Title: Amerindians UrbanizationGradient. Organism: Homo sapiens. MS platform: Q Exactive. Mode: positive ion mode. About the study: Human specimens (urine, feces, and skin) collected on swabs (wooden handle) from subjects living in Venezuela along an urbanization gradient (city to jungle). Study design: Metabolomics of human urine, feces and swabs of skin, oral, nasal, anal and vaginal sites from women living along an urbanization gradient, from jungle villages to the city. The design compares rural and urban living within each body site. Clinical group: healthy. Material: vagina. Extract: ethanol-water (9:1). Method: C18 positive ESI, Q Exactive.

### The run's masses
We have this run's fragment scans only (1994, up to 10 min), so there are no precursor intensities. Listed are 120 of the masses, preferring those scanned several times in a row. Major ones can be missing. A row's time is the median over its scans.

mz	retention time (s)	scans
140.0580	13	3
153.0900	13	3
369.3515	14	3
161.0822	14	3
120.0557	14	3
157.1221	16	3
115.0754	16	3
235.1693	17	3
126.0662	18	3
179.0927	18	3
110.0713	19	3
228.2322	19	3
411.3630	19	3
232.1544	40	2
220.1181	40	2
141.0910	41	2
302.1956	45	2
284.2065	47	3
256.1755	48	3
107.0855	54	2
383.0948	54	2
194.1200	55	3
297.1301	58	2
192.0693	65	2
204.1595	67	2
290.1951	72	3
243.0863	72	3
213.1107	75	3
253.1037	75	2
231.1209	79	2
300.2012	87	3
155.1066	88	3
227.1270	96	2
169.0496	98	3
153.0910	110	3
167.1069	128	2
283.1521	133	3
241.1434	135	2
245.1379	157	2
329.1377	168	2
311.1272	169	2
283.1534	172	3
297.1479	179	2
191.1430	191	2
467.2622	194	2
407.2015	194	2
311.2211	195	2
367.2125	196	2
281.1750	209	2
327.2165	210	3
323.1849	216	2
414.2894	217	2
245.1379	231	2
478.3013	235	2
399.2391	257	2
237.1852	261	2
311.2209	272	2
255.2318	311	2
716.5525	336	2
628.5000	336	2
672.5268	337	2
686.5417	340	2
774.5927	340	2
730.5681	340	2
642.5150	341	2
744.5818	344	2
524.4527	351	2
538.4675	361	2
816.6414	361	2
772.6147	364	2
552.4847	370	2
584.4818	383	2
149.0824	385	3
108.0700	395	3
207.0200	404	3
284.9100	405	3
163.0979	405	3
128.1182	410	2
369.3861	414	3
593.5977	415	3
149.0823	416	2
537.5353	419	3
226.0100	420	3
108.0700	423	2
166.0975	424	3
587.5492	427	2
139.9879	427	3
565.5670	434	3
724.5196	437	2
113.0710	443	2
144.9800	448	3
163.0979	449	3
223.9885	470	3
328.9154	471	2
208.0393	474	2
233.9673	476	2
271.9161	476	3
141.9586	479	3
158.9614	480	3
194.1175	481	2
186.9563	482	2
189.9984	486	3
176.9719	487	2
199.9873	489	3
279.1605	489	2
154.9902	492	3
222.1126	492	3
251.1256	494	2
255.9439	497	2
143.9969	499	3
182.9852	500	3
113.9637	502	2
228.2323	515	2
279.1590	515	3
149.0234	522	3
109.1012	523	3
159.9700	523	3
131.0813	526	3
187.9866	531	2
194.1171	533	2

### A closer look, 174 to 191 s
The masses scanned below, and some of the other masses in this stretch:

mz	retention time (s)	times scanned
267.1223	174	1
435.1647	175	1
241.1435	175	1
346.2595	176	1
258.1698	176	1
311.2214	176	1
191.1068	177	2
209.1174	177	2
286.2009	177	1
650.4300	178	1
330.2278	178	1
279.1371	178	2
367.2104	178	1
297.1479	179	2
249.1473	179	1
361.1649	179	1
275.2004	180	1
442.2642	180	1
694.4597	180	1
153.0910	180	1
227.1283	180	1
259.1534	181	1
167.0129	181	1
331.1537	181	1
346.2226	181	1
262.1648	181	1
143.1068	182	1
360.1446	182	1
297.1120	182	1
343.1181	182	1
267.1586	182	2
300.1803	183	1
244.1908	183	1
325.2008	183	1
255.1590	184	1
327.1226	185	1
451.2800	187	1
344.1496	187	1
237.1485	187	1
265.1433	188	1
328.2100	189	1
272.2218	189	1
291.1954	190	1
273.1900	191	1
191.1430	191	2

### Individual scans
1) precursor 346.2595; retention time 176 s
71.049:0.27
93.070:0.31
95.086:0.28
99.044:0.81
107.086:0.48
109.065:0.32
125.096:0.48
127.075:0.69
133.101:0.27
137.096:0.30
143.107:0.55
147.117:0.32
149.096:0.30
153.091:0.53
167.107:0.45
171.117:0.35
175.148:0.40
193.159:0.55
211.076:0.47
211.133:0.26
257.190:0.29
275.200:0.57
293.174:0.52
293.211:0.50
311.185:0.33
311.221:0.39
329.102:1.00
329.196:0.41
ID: Likely formula C18H32O5 ([M+NH4]+, ion C18H36NO5+).
Assigned peaks: m/z 311.221 C18H31O4+ loss of H2O + NH3; m/z 293.211 C18H29O3+ loss of 2 H2O + NH3; m/z 275.200 C18H27O2+; m/z 257.190 C18H25O+; m/z 175.148 C13H19+; m/z 171.117 C13H15+; m/z 167.107 C10H15O2+; m/z 153.091 C9H13O2+; m/z 149.096 C10H13O+; m/z 147.117 C11H15+; m/z 143.107 C8H15O2+; m/z 137.096 C9H13O+; m/z 133.101 C10H13+; m/z 127.075 C7H11O2+; m/z 125.096 C8H13O+; m/z 109.065 C7H9O+; m/z 107.086 C8H11+; m/z 99.044 C5H7O2+; m/z 95.086 C7H11+; m/z 93.070 C7H9+; m/z 71.049 C4H7O+

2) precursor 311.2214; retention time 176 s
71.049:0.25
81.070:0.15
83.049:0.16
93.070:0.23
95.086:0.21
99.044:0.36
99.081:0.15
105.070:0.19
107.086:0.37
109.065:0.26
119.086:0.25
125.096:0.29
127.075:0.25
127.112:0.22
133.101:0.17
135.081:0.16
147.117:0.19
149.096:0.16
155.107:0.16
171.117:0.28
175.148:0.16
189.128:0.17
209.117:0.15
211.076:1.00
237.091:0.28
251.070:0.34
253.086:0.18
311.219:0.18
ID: Appears at about the same time as scan 1, and the two masses fit one molecule, C18H32O5, as [M+NH4]+ there and [M+H-H2O]+ here. So this ion is probably C18H31O4+.
Assigned peaks: m/z 311.219 precursor; m/z 209.117 C12H17O3+; m/z 175.148 C13H19+; m/z 171.117 C13H15+; m/z 155.107 C9H15O2+; m/z 149.096 C10H13O+; m/z 147.117 C11H15+; m/z 135.081 C9H11O+; m/z 133.101 C10H13+; m/z 127.112 C8H15O+; m/z 127.075 C7H11O2+; m/z 125.096 C8H13O+; m/z 119.086 C9H11+; m/z 109.065 C7H9O+; m/z 107.086 C8H11+; m/z 105.070 C8H9+; m/z 99.081 C6H11O+; m/z 99.044 C5H7O2+; m/z 95.086 C7H11+; m/z 93.070 C7H9+; m/z 83.049 C5H7O+; m/z 81.070 C6H9+; m/z 71.049 C4H7O+

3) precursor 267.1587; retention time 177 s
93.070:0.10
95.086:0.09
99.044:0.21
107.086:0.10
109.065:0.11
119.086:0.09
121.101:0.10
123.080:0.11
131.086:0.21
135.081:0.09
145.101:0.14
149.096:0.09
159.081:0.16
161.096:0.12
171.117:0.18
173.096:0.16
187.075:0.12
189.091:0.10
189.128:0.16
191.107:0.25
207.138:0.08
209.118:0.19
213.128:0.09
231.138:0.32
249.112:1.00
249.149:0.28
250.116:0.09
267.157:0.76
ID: Mass differences fit H2O to 249.149, 2 H2O to 231.138. By mass alone: 145.101 C11H13+, 131.086 C10H11+, 121.101 C9H13+, 119.086 C9H11+, 107.086 C8H11+, 95.086 C7H11+, 93.070 C7H9+. No formula scored well. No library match.

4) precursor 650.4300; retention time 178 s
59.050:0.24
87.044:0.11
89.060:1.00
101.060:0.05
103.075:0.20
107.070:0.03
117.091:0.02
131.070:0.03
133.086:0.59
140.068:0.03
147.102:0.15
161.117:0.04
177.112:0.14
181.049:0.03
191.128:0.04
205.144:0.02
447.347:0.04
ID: Likely formula C29H60O14 ([M+NH4]+, ion C29H64NO14+). Likely class: Organooxygen compounds.
Assigned peaks: m/z 191.128 C9H19O4+; m/z 177.112 C8H17O4+; m/z 161.117 C8H17O3+; m/z 147.102 C7H15O3+; m/z 133.086 C6H13O3+; m/z 103.075 C5H11O2+; m/z 101.060 C5H9O2+; m/z 89.060 C4H9O2+; m/z 87.044 C4H7O2+; m/z 59.050 C3H7O+

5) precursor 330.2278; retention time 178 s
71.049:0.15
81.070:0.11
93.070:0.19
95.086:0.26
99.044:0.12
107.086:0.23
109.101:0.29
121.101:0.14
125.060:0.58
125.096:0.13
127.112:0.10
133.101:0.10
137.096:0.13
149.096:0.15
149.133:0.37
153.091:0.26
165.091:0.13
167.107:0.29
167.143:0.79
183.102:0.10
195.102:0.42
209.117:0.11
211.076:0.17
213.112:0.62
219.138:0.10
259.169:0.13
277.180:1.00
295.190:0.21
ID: Likely formula C17H28O5 ([M+NH4]+, ion C17H32NO5+).
Assigned peaks: m/z 295.190 C17H27O4+ loss of H2O + NH3; m/z 277.180 C17H25O3+ loss of 2 H2O + NH3; m/z 259.169 C17H23O2+; m/z 219.138 C14H19O2+; m/z 213.112 C11H17O4+; m/z 183.102 C10H15O3+; m/z 167.143 C11H19O+; m/z 167.107 C10H15O2+; m/z 165.091 C10H13O2+; m/z 153.091 C9H13O2+; m/z 149.133 C11H17+; m/z 149.096 C10H13O+; m/z 137.096 C9H13O+; m/z 133.101 C10H13+; m/z 127.112 C8H15O+; m/z 125.096 C8H13O+; m/z 125.060 C7H9O2+; m/z 121.101 C9H13+; m/z 109.101 C8H13+; m/z 107.086 C8H11+; m/z 99.044 C5H7O2+; m/z 95.086 C7H11+; m/z 93.070 C7H9+; m/z 81.070 C6H9+; m/z 71.049 C4H7O+

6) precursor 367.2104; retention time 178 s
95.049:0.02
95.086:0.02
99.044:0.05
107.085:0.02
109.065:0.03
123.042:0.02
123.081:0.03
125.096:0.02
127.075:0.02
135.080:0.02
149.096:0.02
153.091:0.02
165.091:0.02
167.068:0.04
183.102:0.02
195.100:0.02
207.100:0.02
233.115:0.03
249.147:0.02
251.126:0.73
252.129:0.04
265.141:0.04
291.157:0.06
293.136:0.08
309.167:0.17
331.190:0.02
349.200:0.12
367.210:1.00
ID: Reads as magnesium adduct ion (MgC16H36O5Cl+).

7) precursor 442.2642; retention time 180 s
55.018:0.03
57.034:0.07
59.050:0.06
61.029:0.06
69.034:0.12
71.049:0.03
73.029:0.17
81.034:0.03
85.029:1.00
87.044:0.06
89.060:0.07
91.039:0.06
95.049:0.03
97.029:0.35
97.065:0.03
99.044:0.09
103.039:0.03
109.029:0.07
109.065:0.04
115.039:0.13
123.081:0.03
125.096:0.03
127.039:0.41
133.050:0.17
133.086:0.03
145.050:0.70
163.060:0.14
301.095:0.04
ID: 2-octoxy-6-[[(2S,3R,4S,5R)-3,4,5-trihydroxyoxan-2-yl]oxymethyl]oxane-3,4,5-triol, C19H36O10, [M+NH4]+, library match (level 2). SMILES CCCCCCCCOC1OC(COC2OCC(O)C(O)C2O)C(O)C(O)C1O Regioisomers cannot be ruled out by MS2. Compound class: Lipids and lipid-like molecules > Fatty Acyls.
Assigned peaks: m/z 163.060 C6H11O5+; m/z 145.050 C6H9O4+; m/z 133.050 C5H9O4+; m/z 127.039 C6H7O3+; m/z 115.039 C5H7O3+; m/z 109.029 C6H5O2+; m/z 103.039 C4H7O3+; m/z 99.044 C5H7O2+; m/z 97.029 C5H5O2+; m/z 91.039 C3H7O3+; m/z 87.044 C4H7O2+; m/z 85.029 C4H5O2+; m/z 81.034 C5H5O+; m/z 73.029 C3H5O2+; m/z 71.049 C4H7O+; m/z 69.034 C4H5O+; m/z 61.029 C2H5O2+; m/z 57.034 C3H5O+; m/z 55.018 C3H3O+

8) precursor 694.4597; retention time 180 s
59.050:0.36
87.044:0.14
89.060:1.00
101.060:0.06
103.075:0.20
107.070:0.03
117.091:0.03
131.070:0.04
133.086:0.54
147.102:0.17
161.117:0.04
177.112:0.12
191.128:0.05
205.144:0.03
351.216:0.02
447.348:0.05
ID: Likely formula C31H64O15 ([M+NH4]+, ion C31H68NO15+). Likely class: Organooxygen compounds.
Assigned peaks: m/z 191.128 C9H19O4+; m/z 177.112 C8H17O4+; m/z 161.117 C8H17O3+; m/z 147.102 C7H15O3+; m/z 133.086 C6H13O3+; m/z 103.075 C5H11O2+; m/z 101.060 C5H9O2+; m/z 89.060 C4H9O2+; m/z 87.044 C4H7O2+; m/z 59.050 C3H7O+

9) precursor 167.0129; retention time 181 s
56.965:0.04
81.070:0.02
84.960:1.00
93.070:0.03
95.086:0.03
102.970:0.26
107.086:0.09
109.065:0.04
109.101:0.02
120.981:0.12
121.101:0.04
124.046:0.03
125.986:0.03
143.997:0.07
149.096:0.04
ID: Likely inorganic or metal-containing ion.

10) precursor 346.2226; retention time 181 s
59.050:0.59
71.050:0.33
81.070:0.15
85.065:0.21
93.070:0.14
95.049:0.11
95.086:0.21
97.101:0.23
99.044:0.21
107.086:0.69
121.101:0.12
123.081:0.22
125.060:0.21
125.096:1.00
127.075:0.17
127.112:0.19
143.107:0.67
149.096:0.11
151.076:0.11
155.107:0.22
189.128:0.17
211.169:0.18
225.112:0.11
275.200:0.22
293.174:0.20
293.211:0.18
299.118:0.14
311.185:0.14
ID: Likely formula C17H28O6 ([M+NH4]+, ion C17H32NO6+).
Assigned peaks: m/z 311.185 C17H27O5+ loss of H2O + NH3; m/z 293.174 C17H25O4+ loss of 2 H2O + NH3; m/z 211.169 C13H23O2+; m/z 189.128 C13H17O+; m/z 155.107 C9H15O2+; m/z 151.076 C9H11O2+; m/z 149.096 C10H13O+; m/z 143.107 C8H15O2+; m/z 127.112 C8H15O+; m/z 127.075 C7H11O2+; m/z 125.096 C8H13O+; m/z 125.060 C7H9O2+; m/z 121.101 C9H13+; m/z 107.086 C8H11+; m/z 99.044 C5H7O2+; m/z 97.101 C7H13+; m/z 95.086 C7H11+; m/z 95.049 C6H7O+; m/z 93.070 C7H9+; m/z 85.065 C5H9O+; m/z 81.070 C6H9+; m/z 71.050 C4H7O+; m/z 59.050 C3H7O+

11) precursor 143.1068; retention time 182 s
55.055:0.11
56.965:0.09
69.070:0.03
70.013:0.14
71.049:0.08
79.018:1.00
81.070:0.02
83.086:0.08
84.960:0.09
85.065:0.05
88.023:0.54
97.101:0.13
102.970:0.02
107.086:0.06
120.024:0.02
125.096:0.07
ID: Likely formula C8H14O2 ([M+H]+, ion C8H15O2+). Much of the strong signal is not assigned to this ion.

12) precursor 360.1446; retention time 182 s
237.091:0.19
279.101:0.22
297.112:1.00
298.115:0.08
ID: Likely formula C19H18O6 ([M+NH4]+, ion C19H22NO6+).
Assigned peaks: m/z 297.112 C18H17O4+ loss of CH5NO2; m/z 279.101 C18H15O3+; m/z 237.091 C16H13O2+

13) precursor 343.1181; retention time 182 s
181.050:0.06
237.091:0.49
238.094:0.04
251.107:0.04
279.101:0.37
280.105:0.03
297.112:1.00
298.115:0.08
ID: Appears at about the same time as scan 12, and the two masses fit one molecule, C19H18O6, as [M+NH4]+ there and [M+H]+ here. Going by this scan only: Likely metal adduct ion.

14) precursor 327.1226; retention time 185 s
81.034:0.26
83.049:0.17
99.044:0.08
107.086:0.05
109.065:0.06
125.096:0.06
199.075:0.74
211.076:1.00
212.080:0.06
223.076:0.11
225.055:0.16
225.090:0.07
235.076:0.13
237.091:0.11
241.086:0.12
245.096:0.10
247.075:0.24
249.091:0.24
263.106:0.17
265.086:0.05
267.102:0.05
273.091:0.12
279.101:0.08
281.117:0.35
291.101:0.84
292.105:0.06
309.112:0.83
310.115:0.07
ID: The ion is C19H19O5+.
Assigned peaks: m/z 309.112 C19H17O4+ loss of H2O; m/z 291.101 C19H15O3+ loss of 2 H2O; m/z 281.117 C18H17O3+ loss of CH2O2; m/z 279.101 C18H15O3+ loss of CH4O2; m/z 273.091 C19H13O2+ loss of 3 H2O; m/z 267.102 C17H15O3+ loss of C2H4O2; m/z 265.086 C17H13O3+ loss of C2H6O2; m/z 263.106 C18H15O2+ loss of CH2O2 + H2O; m/z 249.091 C17H13O2+ loss of C2H6O3; m/z 247.075 C17H11O2+; m/z 245.096 C18H13O+; m/z 241.086 C15H13O3+ loss of C4H6O2; m/z 237.091 C16H13O2+ loss of C3H6O3; m/z 235.076 C16H11O2+ loss of C3H8O3; m/z 225.090 C15H13O2+; m/z 225.055 C14H9O3+; m/z 223.076 C15H11O2+; m/z 211.076 C14H11O2+; m/z 199.075 C13H11O2+; m/z 125.096 C8H13O+; m/z 109.065 C7H9O+; m/z 107.086 C8H11+; m/z 99.044 C5H7O2+; m/z 83.049 C5H7O+; m/z 81.034 C5H5O+

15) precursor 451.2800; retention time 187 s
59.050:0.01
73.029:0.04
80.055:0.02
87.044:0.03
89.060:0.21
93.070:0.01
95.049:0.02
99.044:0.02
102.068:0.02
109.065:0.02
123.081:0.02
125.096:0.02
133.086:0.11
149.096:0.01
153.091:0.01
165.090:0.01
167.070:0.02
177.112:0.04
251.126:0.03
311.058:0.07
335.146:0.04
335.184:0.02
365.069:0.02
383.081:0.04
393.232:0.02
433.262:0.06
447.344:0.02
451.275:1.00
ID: By mass alone: 99.044 C5H7O2+, 93.070 C7H9+, 89.060 C4H9O2+, 87.044 C4H7O2+, 73.029 C3H5O2+, 59.050 C3H7O+. No formula scored well. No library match.

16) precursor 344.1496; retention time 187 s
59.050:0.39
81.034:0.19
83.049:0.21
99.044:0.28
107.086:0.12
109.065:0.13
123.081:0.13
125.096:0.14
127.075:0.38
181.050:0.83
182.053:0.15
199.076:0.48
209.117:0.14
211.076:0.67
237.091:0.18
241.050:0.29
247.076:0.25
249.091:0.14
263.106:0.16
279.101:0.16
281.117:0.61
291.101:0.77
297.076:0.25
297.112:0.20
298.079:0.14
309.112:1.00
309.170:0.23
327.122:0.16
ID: Tentative composition C19H22NO5+.
Assigned peaks: m/z 327.122 C19H19O5+ loss of NH3; m/z 309.112 C19H17O4+ loss of H2O + NH3; m/z 297.112 C18H17O4+ loss of CH5NO; m/z 291.101 C19H15O3+ loss of 2 H2O + NH3; m/z 281.117 C18H17O3+ loss of CH5NO2; m/z 279.101 C18H15O3+; m/z 263.106 C18H15O2+; m/z 249.091 C17H13O2+; m/z 247.076 C17H11O2+; m/z 241.050 C14H9O4+; m/z 237.091 C16H13O2+; m/z 211.076 C14H11O2+; m/z 209.117 C12H17O3+; m/z 199.076 C13H11O2+; m/z 181.050 C9H9O4+; m/z 127.075 C7H11O2+; m/z 125.096 C8H13O+; m/z 109.065 C7H9O+; m/z 107.086 C8H11+; m/z 99.044 C5H7O2+; m/z 83.049 C5H7O+; m/z 81.034 C5H5O+; m/z 59.050 C3H7O+

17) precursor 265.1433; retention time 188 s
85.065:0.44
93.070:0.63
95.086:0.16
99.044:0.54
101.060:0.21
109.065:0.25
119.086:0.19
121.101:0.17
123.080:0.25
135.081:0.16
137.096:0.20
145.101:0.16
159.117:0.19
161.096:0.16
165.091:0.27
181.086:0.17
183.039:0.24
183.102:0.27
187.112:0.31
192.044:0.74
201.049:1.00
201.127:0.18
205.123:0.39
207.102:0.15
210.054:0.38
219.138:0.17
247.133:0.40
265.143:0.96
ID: The ion is C15H21O4+.
Assigned peaks: m/z 265.143 precursor; m/z 247.133 C15H19O3+ loss of H2O; m/z 219.138 C14H19O2+ loss of CH2O2; m/z 207.102 C12H15O3+ loss of C3H6O; m/z 205.123 C13H17O2+ loss of C2H4O2; m/z 201.127 C14H17O+ loss of CH2O2 + H2O; m/z 187.112 C13H15O+ loss of C2H6O3; m/z 183.102 C10H15O3+ loss of C5H6O; m/z 181.086 C10H13O3+ loss of C5H8O; m/z 165.091 C10H13O2+; m/z 161.096 C11H13O+; m/z 159.117 C12H15+; m/z 145.101 C11H13+; m/z 137.096 C9H13O+; m/z 135.081 C9H11O+; m/z 121.101 C9H13+; m/z 119.086 C9H11+; m/z 109.065 C7H9O+; m/z 101.060 C5H9O2+; m/z 99.044 C5H7O2+; m/z 95.086 C7H11+; m/z 93.070 C7H9+; m/z 85.065 C5H9O+

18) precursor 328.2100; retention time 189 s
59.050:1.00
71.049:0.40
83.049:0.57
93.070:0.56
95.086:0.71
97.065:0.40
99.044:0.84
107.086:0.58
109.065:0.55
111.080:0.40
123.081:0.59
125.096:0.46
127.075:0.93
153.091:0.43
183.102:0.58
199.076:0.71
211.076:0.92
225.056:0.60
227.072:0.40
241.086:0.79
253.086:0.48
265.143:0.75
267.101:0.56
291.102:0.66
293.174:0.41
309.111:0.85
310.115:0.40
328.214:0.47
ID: Tentative composition C17H30NO5+. This scan alone may not settle the call.
Assigned peaks: m/z 328.214 precursor; m/z 293.174 C17H25O4+ loss of H2O + NH3; m/z 265.143 C15H21O4+; m/z 183.102 C10H15O3+; m/z 153.091 C9H13O2+; m/z 127.075 C7H11O2+; m/z 125.096 C8H13O+; m/z 111.080 C7H11O+; m/z 109.065 C7H9O+; m/z 107.086 C8H11+; m/z 99.044 C5H7O2+; m/z 97.065 C6H9O+; m/z 95.086 C7H11+; m/z 93.070 C7H9+; m/z 83.049 C5H7O+; m/z 71.049 C4H7O+; m/z 59.050 C3H7O+

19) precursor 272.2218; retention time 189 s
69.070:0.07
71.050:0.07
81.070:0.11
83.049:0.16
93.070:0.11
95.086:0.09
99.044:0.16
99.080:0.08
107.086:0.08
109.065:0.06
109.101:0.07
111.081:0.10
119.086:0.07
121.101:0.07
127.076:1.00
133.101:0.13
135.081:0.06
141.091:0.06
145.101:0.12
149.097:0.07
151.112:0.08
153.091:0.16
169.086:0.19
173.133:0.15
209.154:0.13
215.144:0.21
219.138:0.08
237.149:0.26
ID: Likely formula C15H26O3 ([M+NH4]+, ion C15H30NO3+).
Assigned peaks: m/z 209.154 C13H21O2+; m/z 173.133 C13H17+; m/z 149.097 C10H13O+; m/z 145.101 C11H13+; m/z 141.091 C8H13O2+; m/z 135.081 C9H11O+; m/z 133.101 C10H13+; m/z 127.076 C7H11O2+; m/z 121.101 C9H13+; m/z 119.086 C9H11+; m/z 111.081 C7H11O+; m/z 109.101 C8H13+; m/z 109.065 C7H9O+; m/z 107.086 C8H11+; m/z 99.080 C6H11O+; m/z 99.044 C5H7O2+; m/z 95.086 C7H11+; m/z 93.070 C7H9+; m/z 83.049 C5H7O+; m/z 81.070 C6H9+; m/z 71.050 C4H7O+; m/z 69.070 C5H9+

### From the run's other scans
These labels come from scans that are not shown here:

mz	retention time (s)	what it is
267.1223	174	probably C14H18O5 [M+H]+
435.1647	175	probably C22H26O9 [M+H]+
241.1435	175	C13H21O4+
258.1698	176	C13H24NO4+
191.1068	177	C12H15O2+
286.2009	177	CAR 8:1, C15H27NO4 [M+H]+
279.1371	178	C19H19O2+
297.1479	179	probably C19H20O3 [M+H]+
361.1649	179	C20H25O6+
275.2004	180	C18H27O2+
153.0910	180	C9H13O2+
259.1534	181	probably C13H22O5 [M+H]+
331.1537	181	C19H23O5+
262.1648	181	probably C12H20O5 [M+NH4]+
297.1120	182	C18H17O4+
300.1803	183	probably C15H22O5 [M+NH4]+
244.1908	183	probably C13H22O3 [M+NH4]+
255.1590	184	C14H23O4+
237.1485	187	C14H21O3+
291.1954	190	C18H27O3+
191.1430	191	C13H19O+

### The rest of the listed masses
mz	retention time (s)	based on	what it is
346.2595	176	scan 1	probably C18H32O5 [M+NH4]+
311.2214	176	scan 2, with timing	probably [M+H-H2O]+ of the molecule that gives 346.2595 (C18H32O5)
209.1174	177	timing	probably [M+H-2H2O]+ of the molecule that gives 262.1648 (C12H20O5)
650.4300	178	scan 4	probably C29H60O14 [M+NH4]+
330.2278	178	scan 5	probably C17H28O5 [M+NH4]+
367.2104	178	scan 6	probably a magnesium adduct ion
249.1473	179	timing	probably [M+Na]+ of the molecule that gives 244.1908 (C13H22O3)
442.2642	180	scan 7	putatively 2-octoxy-6-[[(2S,3R,4S,5R)-3,4,5-trihydroxyoxan-2-yl]oxymethyl]oxane-3,4,5-triol or an isomer, C19H36O10 [M+NH4]+
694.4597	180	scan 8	probably C31H64O15 [M+NH4]+
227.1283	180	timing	probably [M+H-H2O]+ of the molecule that gives 262.1648 (C12H20O5)
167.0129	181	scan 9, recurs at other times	probably an inorganic or metal-containing ion (perhaps background, or a peak's tail)
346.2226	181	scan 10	probably C17H28O6 [M+NH4]+
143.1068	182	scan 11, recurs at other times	probably C8H14O2 [M+H]+ (the spectrum may be mixed) (perhaps background, or a peak's tail)
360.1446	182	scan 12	probably C19H18O6 [M+NH4]+
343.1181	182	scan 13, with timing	probably [M+H]+ of the molecule that gives 360.1446 (C19H18O6)
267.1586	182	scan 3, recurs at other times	unknown (perhaps background, or a peak's tail)
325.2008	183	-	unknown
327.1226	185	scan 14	C19H19O5+
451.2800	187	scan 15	unknown
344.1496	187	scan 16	tentatively C19H22NO5+
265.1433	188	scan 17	C15H21O4+
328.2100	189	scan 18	tentatively C17H30NO5+
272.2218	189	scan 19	probably C15H26O3 [M+NH4]+
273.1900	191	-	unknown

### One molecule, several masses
- At 176 s, 2 masses probably come from one molecule, C18H32O5: 346.2595 [M+NH4]+ and 311.2214 [M+H-H2O]+.
- At 181 s, 3 masses probably come from one molecule, C12H20O5: 262.1648 [M+NH4]+, 227.1283 [M+H-H2O]+ and 209.1174 [M+H-2H2O]+.
- At 182 s, 2 masses probably come from one molecule, C19H18O6: 360.1446 [M+NH4]+ and 343.1181 [M+H]+.
- At 183 s, 2 masses probably come from one molecule, C13H22O3: 244.1908 [M+NH4]+ and 249.1473 [M+Na]+.